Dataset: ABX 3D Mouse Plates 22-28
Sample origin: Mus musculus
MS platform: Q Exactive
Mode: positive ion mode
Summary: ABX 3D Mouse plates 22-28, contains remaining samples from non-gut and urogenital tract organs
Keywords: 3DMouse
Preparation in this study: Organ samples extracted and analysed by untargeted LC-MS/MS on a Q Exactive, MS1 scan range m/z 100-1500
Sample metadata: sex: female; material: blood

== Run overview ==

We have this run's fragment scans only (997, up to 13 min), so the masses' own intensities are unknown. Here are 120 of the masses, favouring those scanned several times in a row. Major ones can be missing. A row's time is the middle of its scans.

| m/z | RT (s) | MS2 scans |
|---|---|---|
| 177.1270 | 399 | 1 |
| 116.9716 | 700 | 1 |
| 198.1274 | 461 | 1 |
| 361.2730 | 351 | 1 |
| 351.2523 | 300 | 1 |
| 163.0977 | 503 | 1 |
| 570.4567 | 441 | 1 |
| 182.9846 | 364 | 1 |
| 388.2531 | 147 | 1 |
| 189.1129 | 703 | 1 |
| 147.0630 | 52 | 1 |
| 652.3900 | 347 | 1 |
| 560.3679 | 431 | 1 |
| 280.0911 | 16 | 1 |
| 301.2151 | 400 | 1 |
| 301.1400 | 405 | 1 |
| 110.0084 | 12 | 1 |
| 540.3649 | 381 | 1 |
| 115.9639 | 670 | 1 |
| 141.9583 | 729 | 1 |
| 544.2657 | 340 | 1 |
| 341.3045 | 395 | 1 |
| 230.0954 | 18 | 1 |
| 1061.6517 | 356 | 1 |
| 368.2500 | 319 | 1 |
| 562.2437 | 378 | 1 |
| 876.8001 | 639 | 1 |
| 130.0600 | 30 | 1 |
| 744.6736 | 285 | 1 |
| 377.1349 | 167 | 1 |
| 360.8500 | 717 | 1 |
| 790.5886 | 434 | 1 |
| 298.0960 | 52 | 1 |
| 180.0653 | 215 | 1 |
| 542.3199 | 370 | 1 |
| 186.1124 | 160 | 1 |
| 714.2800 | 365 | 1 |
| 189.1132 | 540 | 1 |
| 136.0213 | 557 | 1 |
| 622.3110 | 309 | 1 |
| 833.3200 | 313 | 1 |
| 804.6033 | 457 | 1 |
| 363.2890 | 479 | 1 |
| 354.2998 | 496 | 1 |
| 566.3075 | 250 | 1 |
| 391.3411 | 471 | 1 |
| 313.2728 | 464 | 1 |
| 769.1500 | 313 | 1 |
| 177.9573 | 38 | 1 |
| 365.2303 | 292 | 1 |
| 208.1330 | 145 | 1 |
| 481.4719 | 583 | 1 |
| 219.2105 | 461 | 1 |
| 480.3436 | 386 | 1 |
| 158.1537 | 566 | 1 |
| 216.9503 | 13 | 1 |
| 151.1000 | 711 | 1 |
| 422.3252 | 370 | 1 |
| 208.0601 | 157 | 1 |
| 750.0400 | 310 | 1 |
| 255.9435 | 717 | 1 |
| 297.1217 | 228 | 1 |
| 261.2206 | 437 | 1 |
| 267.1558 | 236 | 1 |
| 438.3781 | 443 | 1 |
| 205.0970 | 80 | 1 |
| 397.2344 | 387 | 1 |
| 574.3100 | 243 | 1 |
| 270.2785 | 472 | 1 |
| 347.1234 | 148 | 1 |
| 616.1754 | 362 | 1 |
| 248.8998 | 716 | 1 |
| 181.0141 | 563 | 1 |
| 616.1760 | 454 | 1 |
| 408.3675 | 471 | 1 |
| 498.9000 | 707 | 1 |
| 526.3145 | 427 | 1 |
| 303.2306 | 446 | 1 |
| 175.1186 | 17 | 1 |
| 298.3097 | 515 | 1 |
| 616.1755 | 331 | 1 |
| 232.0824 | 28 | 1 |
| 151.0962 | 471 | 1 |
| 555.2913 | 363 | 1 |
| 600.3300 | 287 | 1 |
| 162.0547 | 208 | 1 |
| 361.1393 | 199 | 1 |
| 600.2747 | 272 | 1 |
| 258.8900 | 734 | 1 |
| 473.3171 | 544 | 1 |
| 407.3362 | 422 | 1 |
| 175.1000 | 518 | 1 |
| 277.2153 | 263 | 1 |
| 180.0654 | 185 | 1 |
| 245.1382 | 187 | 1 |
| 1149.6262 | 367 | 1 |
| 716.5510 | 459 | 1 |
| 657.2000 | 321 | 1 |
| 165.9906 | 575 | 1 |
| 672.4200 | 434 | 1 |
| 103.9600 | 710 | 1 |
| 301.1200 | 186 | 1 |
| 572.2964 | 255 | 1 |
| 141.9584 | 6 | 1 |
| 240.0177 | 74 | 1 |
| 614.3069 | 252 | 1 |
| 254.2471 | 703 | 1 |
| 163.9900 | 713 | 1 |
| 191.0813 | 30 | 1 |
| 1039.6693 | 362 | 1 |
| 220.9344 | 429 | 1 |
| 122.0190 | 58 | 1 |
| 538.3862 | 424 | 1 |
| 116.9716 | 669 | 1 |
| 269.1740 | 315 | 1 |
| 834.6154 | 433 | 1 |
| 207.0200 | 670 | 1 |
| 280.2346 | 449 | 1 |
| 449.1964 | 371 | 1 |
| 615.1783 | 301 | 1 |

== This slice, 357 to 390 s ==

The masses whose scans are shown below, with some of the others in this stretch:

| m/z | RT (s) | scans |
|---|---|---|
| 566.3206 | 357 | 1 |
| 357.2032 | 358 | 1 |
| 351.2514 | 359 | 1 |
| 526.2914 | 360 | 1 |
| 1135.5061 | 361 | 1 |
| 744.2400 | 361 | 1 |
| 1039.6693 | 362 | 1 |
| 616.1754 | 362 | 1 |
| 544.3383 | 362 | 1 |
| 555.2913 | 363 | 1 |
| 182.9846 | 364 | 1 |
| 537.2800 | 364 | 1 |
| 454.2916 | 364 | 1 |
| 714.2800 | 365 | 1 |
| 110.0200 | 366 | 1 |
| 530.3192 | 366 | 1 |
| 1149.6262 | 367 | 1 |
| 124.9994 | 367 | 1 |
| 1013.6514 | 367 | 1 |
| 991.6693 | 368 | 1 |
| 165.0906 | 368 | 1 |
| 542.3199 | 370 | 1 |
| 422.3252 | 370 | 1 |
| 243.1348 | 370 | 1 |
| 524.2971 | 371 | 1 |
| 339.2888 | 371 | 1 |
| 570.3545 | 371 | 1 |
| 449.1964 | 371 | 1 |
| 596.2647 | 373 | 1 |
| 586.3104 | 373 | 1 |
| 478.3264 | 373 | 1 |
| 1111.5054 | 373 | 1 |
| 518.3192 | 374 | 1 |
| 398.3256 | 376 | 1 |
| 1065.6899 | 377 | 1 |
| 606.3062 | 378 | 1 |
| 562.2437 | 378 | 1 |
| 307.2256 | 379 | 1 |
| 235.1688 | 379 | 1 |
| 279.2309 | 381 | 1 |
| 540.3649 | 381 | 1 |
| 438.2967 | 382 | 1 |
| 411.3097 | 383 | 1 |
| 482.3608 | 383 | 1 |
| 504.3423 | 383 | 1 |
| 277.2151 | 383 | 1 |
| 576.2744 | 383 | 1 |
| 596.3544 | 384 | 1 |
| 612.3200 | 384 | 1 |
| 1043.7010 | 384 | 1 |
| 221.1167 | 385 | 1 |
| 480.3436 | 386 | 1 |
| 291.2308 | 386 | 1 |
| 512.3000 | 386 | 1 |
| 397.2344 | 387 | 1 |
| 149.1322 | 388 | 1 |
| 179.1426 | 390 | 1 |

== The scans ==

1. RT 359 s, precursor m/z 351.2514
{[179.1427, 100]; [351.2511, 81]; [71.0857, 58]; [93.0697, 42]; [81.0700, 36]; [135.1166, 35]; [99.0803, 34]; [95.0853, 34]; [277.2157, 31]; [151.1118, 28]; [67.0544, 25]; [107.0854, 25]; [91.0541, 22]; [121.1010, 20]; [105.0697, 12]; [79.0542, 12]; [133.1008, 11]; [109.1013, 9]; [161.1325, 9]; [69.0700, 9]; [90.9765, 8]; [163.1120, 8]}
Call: Assigned product ions: 179.1427 C12H19O+, 71.0857 C5H11+. The ion is C21H35O4+.

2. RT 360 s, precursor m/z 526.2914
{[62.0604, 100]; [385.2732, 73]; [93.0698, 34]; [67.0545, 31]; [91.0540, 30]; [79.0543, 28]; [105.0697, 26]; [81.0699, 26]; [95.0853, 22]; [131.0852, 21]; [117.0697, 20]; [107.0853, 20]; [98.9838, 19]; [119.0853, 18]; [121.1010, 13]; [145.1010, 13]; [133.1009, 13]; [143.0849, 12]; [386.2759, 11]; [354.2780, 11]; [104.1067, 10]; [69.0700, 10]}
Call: Level 3: LPE 22:6 | C27H44NO7P | [M+H]+.

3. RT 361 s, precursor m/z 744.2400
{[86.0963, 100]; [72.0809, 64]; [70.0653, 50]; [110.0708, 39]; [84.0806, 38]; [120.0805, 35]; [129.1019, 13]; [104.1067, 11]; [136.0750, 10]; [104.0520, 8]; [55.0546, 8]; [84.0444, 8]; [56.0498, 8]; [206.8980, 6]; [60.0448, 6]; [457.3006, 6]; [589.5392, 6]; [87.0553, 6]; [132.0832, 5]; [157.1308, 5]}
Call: By mass alone: 110.0708 C5H8N3+, 86.0963 C5H12N+, 84.0806 C5H10N+, 72.0809 C4H10N+, 70.0653 C4H8N+. Tentative formulas, best first: C26H42N5O20+ 0.10. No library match.

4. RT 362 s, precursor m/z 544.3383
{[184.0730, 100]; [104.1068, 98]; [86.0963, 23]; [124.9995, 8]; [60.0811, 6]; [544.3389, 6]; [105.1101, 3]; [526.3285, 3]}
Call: Fragments are those of a lysophosphatidylcholine. Mass fits LPC 20:4, C28H50NO7P, as [M+H]+.

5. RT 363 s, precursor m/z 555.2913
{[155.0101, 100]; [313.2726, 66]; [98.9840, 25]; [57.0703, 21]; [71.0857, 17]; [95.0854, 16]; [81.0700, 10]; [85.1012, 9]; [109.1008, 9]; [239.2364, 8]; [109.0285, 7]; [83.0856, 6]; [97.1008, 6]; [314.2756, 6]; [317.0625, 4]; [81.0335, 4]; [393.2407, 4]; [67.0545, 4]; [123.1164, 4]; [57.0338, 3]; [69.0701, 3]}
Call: Fragments: 313.2726 C19H37O3+, 155.0101 C3H8O5P+, 98.9840 H4O4P+, 57.0703 C4H9+. Likely the lipid LPI 16:0 (C25H49O12P, [M+H-H2O]+).

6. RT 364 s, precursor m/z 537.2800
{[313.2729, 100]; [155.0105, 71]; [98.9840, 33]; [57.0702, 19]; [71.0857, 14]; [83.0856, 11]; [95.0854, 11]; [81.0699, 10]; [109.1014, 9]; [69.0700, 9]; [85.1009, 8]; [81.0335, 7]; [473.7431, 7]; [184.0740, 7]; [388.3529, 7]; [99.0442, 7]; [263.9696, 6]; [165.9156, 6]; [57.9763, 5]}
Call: Comes out with scan 5, and the two masses fit one molecule, C25H49O12P, as [M+H-H2O]+ there and [M+H-2H2O]+ here. That would make the ion C25H46O10P+.

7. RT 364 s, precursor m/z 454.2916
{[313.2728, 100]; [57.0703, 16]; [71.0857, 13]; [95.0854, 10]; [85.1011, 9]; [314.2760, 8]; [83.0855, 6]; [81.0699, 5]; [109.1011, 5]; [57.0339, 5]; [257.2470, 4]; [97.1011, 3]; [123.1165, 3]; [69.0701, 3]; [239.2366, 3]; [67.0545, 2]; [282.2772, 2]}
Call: Assigned product ions: 313.2728 C19H37O3+, 95.0854 C7H11+, 71.0857 C5H11+, 57.0703 C4H9+. lysophosphatidylethanolamine; LPE 16:0; C21H44NO7P; [M+H]+.

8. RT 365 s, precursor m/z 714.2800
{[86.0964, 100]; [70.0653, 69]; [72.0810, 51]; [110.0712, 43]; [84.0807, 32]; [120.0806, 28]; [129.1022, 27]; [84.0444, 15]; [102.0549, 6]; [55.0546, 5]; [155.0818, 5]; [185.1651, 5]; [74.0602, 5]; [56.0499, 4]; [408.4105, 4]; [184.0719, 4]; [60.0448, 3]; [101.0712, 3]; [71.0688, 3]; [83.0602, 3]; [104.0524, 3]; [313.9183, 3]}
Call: By mass alone: 110.0712 C5H8N3+, 86.0964 C5H12N+, 84.0807 C5H10N+, 72.0810 C4H10N+, 70.0653 C4H8N+. Tentative formulas, best first: C42H40N3O8+ 0.09. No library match.

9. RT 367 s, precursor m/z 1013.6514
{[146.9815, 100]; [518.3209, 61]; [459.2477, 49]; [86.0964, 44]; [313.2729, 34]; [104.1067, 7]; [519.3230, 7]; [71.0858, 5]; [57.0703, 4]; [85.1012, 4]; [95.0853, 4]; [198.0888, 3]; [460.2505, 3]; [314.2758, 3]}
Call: The ion is C48H100N2NaO14P2+. Likely class: Glycerophospholipids.

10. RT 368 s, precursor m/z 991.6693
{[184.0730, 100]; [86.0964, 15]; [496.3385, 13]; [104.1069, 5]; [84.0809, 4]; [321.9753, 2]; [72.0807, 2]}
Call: The ion is C48H101N2O14P2+. Likely class: Glycerophospholipids.

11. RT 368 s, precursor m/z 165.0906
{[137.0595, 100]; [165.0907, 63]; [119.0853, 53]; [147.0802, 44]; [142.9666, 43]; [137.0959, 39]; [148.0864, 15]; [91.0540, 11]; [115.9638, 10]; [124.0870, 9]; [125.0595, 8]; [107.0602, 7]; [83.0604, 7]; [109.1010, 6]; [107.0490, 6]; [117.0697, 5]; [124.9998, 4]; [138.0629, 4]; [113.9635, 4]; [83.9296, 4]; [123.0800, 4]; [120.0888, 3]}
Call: The ion is C10H13O2+.

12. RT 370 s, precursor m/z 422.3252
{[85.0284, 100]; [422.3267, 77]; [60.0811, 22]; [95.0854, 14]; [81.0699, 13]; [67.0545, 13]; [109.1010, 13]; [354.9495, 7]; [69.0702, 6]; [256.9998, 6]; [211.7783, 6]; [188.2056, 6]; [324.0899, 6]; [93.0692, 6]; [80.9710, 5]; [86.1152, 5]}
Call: The ion is C25H44NO4+. Likely class: Fatty Acyls.

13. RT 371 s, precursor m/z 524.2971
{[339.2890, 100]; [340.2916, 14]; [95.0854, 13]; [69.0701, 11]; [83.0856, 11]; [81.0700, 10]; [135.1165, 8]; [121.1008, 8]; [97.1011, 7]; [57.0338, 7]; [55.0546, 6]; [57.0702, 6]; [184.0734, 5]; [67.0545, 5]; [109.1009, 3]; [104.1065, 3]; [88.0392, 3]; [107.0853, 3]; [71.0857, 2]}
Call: The ion is C24H47NO9P+. Likely class: Glycerophospholipids.

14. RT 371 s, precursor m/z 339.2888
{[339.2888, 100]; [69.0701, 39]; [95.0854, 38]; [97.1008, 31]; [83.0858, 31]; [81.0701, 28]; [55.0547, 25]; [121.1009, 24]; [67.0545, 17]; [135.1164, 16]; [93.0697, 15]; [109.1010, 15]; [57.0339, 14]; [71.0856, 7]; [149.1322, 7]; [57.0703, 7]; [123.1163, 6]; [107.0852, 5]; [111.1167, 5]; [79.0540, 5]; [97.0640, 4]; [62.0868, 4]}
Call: The ion is C21H39O3+. Likely class: Glycerolipids. May be an in-source fragment.

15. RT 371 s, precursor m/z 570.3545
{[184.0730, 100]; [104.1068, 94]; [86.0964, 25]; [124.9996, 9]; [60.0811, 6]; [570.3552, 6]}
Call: Assigned product ions: 184.0730 C5H15NO4P+, 124.9996 C2H6O4P+, 104.1068 C5H14NO+, 86.0964 C5H12N+. LPC 22:5, C30H52NO7P, [M+H]+; lysophosphatidylcholine by its class-specific fragments. Double-bond position and branching are not determined.

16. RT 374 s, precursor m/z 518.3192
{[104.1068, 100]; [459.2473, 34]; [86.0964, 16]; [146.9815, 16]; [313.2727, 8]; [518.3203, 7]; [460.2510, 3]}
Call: The precursor loses C3H9N (trimethylamine) to 459.2473. Characteristic ions: 104.1068 choline. Lipid LPC 16:0 (C24H50NO7P, [M+Na]+), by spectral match. Branching and the place of the chain on the backbone are not determined.

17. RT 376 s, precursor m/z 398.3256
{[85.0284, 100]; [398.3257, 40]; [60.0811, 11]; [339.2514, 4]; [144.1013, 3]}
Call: Fragments are those of a acylcarnitine. Mass fits CAR 16:1, C23H43NO4, as [M+H]+.

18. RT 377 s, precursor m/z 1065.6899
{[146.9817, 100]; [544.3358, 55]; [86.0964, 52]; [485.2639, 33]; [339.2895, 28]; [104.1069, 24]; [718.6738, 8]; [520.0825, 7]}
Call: Assigned product ions: 146.9817 C2H5NaO4P+, 104.1069 C5H14NO+, 86.0964 C5H12N+. The ion is C52H104N2NaO14P2+. Likely class: Glycerophospholipids.

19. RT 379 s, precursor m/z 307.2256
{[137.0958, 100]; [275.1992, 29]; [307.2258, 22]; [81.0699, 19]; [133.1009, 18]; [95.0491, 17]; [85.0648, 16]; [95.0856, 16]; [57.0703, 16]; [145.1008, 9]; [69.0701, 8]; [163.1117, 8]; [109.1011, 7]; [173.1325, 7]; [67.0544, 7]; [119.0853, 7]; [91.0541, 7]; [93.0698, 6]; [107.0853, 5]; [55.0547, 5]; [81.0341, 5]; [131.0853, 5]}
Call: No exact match. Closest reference: FA 18:4 ethyl ester ([M+H]+ 305.2475), shifted by +1.9793 (+O -CH2). (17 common, 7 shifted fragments) Formula C19H30O3, [M+H]+. The scaffold is a hypothesis.

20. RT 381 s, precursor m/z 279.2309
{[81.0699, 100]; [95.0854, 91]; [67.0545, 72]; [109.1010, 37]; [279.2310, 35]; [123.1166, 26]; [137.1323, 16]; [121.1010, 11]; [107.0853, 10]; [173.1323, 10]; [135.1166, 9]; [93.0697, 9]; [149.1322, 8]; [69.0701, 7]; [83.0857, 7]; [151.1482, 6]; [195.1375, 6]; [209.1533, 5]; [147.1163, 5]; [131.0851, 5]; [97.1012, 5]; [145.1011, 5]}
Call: Fragments: 95.0854 C7H11+, 81.0699 C6H9+. The ion is C18H31O2+. Likely class: Fatty Acyls.

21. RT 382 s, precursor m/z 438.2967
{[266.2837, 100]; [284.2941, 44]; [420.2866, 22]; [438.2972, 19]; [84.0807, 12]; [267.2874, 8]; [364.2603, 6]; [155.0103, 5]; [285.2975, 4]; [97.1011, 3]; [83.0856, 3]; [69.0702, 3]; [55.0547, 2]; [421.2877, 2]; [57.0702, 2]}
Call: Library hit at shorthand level: LPE O-16:1 | C21H44NO6P | [M+H]+. The chain is known only by its carbons and double bonds. (ether lysophosphatidylethanolamine)

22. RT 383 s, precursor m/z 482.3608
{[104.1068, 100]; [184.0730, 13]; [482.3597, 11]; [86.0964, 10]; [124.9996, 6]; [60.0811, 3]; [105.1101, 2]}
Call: [M+H]+ of LPC O-16:0, C24H52NO6P; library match, given at the level the spectrum supports. Branching and the place of the chain on the backbone are not determined.

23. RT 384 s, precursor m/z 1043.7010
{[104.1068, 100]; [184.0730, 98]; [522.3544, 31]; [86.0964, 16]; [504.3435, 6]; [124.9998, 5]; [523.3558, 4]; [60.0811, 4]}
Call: Assigned product ions: 184.0730 C5H15NO4P+, 104.1068 C5H14NO+, 86.0964 C5H12N+. The ion is C52H105N2O14P2+. Likely class: Glycerophospholipids.

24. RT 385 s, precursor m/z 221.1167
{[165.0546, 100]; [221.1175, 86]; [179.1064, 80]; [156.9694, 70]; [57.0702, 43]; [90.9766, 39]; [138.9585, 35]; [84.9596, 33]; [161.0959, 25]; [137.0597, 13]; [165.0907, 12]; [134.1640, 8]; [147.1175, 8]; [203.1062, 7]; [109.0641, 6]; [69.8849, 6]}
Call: Fragments: 179.1064 C11H15O2+, 165.0546 C9H9O3+, 161.0959 C11H13O+, 57.0702 C4H9+. The ion is C13H17O3+.
Structure candidates for C13H16O3 [M+H]+, most likely first: 1-(5-Acetyl-2-hydroxyphenyl)-3-methylbutan-1-one, CC(=O)c1ccc(O)c(C(=O)CC(C)C)c1 0.11; not listed 0.89

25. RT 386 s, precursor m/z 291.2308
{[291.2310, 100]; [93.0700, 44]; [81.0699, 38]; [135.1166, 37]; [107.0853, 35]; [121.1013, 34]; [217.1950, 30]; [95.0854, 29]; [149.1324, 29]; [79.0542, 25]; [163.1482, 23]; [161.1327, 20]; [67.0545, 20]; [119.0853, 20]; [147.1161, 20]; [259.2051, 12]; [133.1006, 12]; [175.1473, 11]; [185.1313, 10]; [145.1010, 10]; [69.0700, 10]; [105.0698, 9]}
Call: The ion is C19H31O2+. Likely class: Fatty Acyls.

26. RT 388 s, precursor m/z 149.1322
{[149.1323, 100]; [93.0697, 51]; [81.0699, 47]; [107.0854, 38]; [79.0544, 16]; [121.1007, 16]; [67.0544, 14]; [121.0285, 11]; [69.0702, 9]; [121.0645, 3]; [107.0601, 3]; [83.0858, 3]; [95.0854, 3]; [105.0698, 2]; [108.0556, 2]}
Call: The ion is C11H17+.

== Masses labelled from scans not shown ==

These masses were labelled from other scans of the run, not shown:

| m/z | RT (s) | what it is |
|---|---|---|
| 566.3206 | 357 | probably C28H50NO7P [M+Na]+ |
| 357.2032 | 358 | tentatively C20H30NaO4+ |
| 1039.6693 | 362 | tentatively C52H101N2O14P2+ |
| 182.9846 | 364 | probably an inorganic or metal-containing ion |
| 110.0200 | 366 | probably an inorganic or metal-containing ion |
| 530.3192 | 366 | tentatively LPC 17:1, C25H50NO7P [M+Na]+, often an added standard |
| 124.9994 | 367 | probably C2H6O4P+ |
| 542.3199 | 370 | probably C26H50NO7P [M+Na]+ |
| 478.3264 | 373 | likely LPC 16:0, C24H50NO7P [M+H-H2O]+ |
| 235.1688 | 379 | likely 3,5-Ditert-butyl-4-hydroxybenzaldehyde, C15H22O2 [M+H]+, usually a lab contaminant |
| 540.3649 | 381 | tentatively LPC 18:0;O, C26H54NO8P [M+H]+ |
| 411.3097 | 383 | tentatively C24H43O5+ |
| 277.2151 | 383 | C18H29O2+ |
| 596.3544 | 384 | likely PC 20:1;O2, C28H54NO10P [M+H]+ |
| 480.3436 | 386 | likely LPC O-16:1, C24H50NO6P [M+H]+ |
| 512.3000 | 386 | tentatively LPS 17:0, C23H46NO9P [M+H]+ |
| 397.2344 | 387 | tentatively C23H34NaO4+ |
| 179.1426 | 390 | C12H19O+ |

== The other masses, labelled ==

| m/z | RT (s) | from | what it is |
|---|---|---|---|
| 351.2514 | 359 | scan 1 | C21H35O4+ |
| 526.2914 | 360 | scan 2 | LPE 22:6, C27H44NO7P [M+H]+ |
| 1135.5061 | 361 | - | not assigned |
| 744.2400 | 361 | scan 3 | not assigned |
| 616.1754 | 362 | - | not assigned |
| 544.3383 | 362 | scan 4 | LPC 20:4, C28H50NO7P [M+H]+ |
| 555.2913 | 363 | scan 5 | likely LPI 16:0, C25H49O12P [M+H-H2O]+ |
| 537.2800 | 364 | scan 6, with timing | probably [M+H-2H2O]+ of the molecule that gives 555.2913 (likely LPI 16:0) |
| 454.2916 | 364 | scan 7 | LPE 16:0, C21H44NO7P [M+H]+ |
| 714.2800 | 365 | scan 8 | not assigned |
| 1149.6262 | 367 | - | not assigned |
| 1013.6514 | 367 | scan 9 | C48H100N2NaO14P2+ |
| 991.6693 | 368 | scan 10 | C48H101N2O14P2+ |
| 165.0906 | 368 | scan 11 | C10H13O2+ |
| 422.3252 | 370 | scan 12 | C25H44NO4+ |
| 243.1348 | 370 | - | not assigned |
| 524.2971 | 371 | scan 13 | C24H47NO9P+ |
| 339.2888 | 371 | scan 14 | C21H39O3+ |
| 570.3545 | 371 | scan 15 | LPC 22:5, C30H52NO7P [M+H]+ |
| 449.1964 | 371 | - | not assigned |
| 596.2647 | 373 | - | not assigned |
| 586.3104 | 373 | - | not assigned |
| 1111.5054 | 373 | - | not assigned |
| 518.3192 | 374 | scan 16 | putatively LPC 16:0, C24H50NO7P [M+Na]+ |
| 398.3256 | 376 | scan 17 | CAR 16:1, C23H43NO4 [M+H]+ |
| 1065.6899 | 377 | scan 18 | C52H104N2NaO14P2+ |
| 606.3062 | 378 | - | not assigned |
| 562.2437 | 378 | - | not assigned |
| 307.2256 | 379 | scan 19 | probably C19H30O3 [M+H]+ |
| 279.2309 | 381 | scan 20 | C18H31O2+ |
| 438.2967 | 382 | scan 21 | putatively LPE O-16:1, C21H44NO6P [M+H]+ |
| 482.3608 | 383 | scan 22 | putatively LPC O-16:0, C24H52NO6P [M+H]+ |
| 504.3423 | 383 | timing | probably [M+Na]+ of the molecule that gives 482.3608 (putatively LPC O-16:0) |
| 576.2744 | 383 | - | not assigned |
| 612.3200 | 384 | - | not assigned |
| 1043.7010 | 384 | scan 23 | C52H105N2O14P2+ |
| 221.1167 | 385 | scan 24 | C13H17O3+ |
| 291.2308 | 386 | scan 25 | C19H31O2+ |
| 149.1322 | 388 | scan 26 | C11H17+ |

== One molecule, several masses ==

- At 363 s, 2 masses probably come from one molecule, likely LPI 16:0 (C25H49O12P): 555.2913 [M+H-H2O]+ and 537.2800 [M+H-2H2O]+.
- At 383 s, 2 masses probably come from one molecule, putatively LPC O-16:0 (C24H52NO6P): 482.3608 [M+H]+ and 504.3423 [M+Na]+.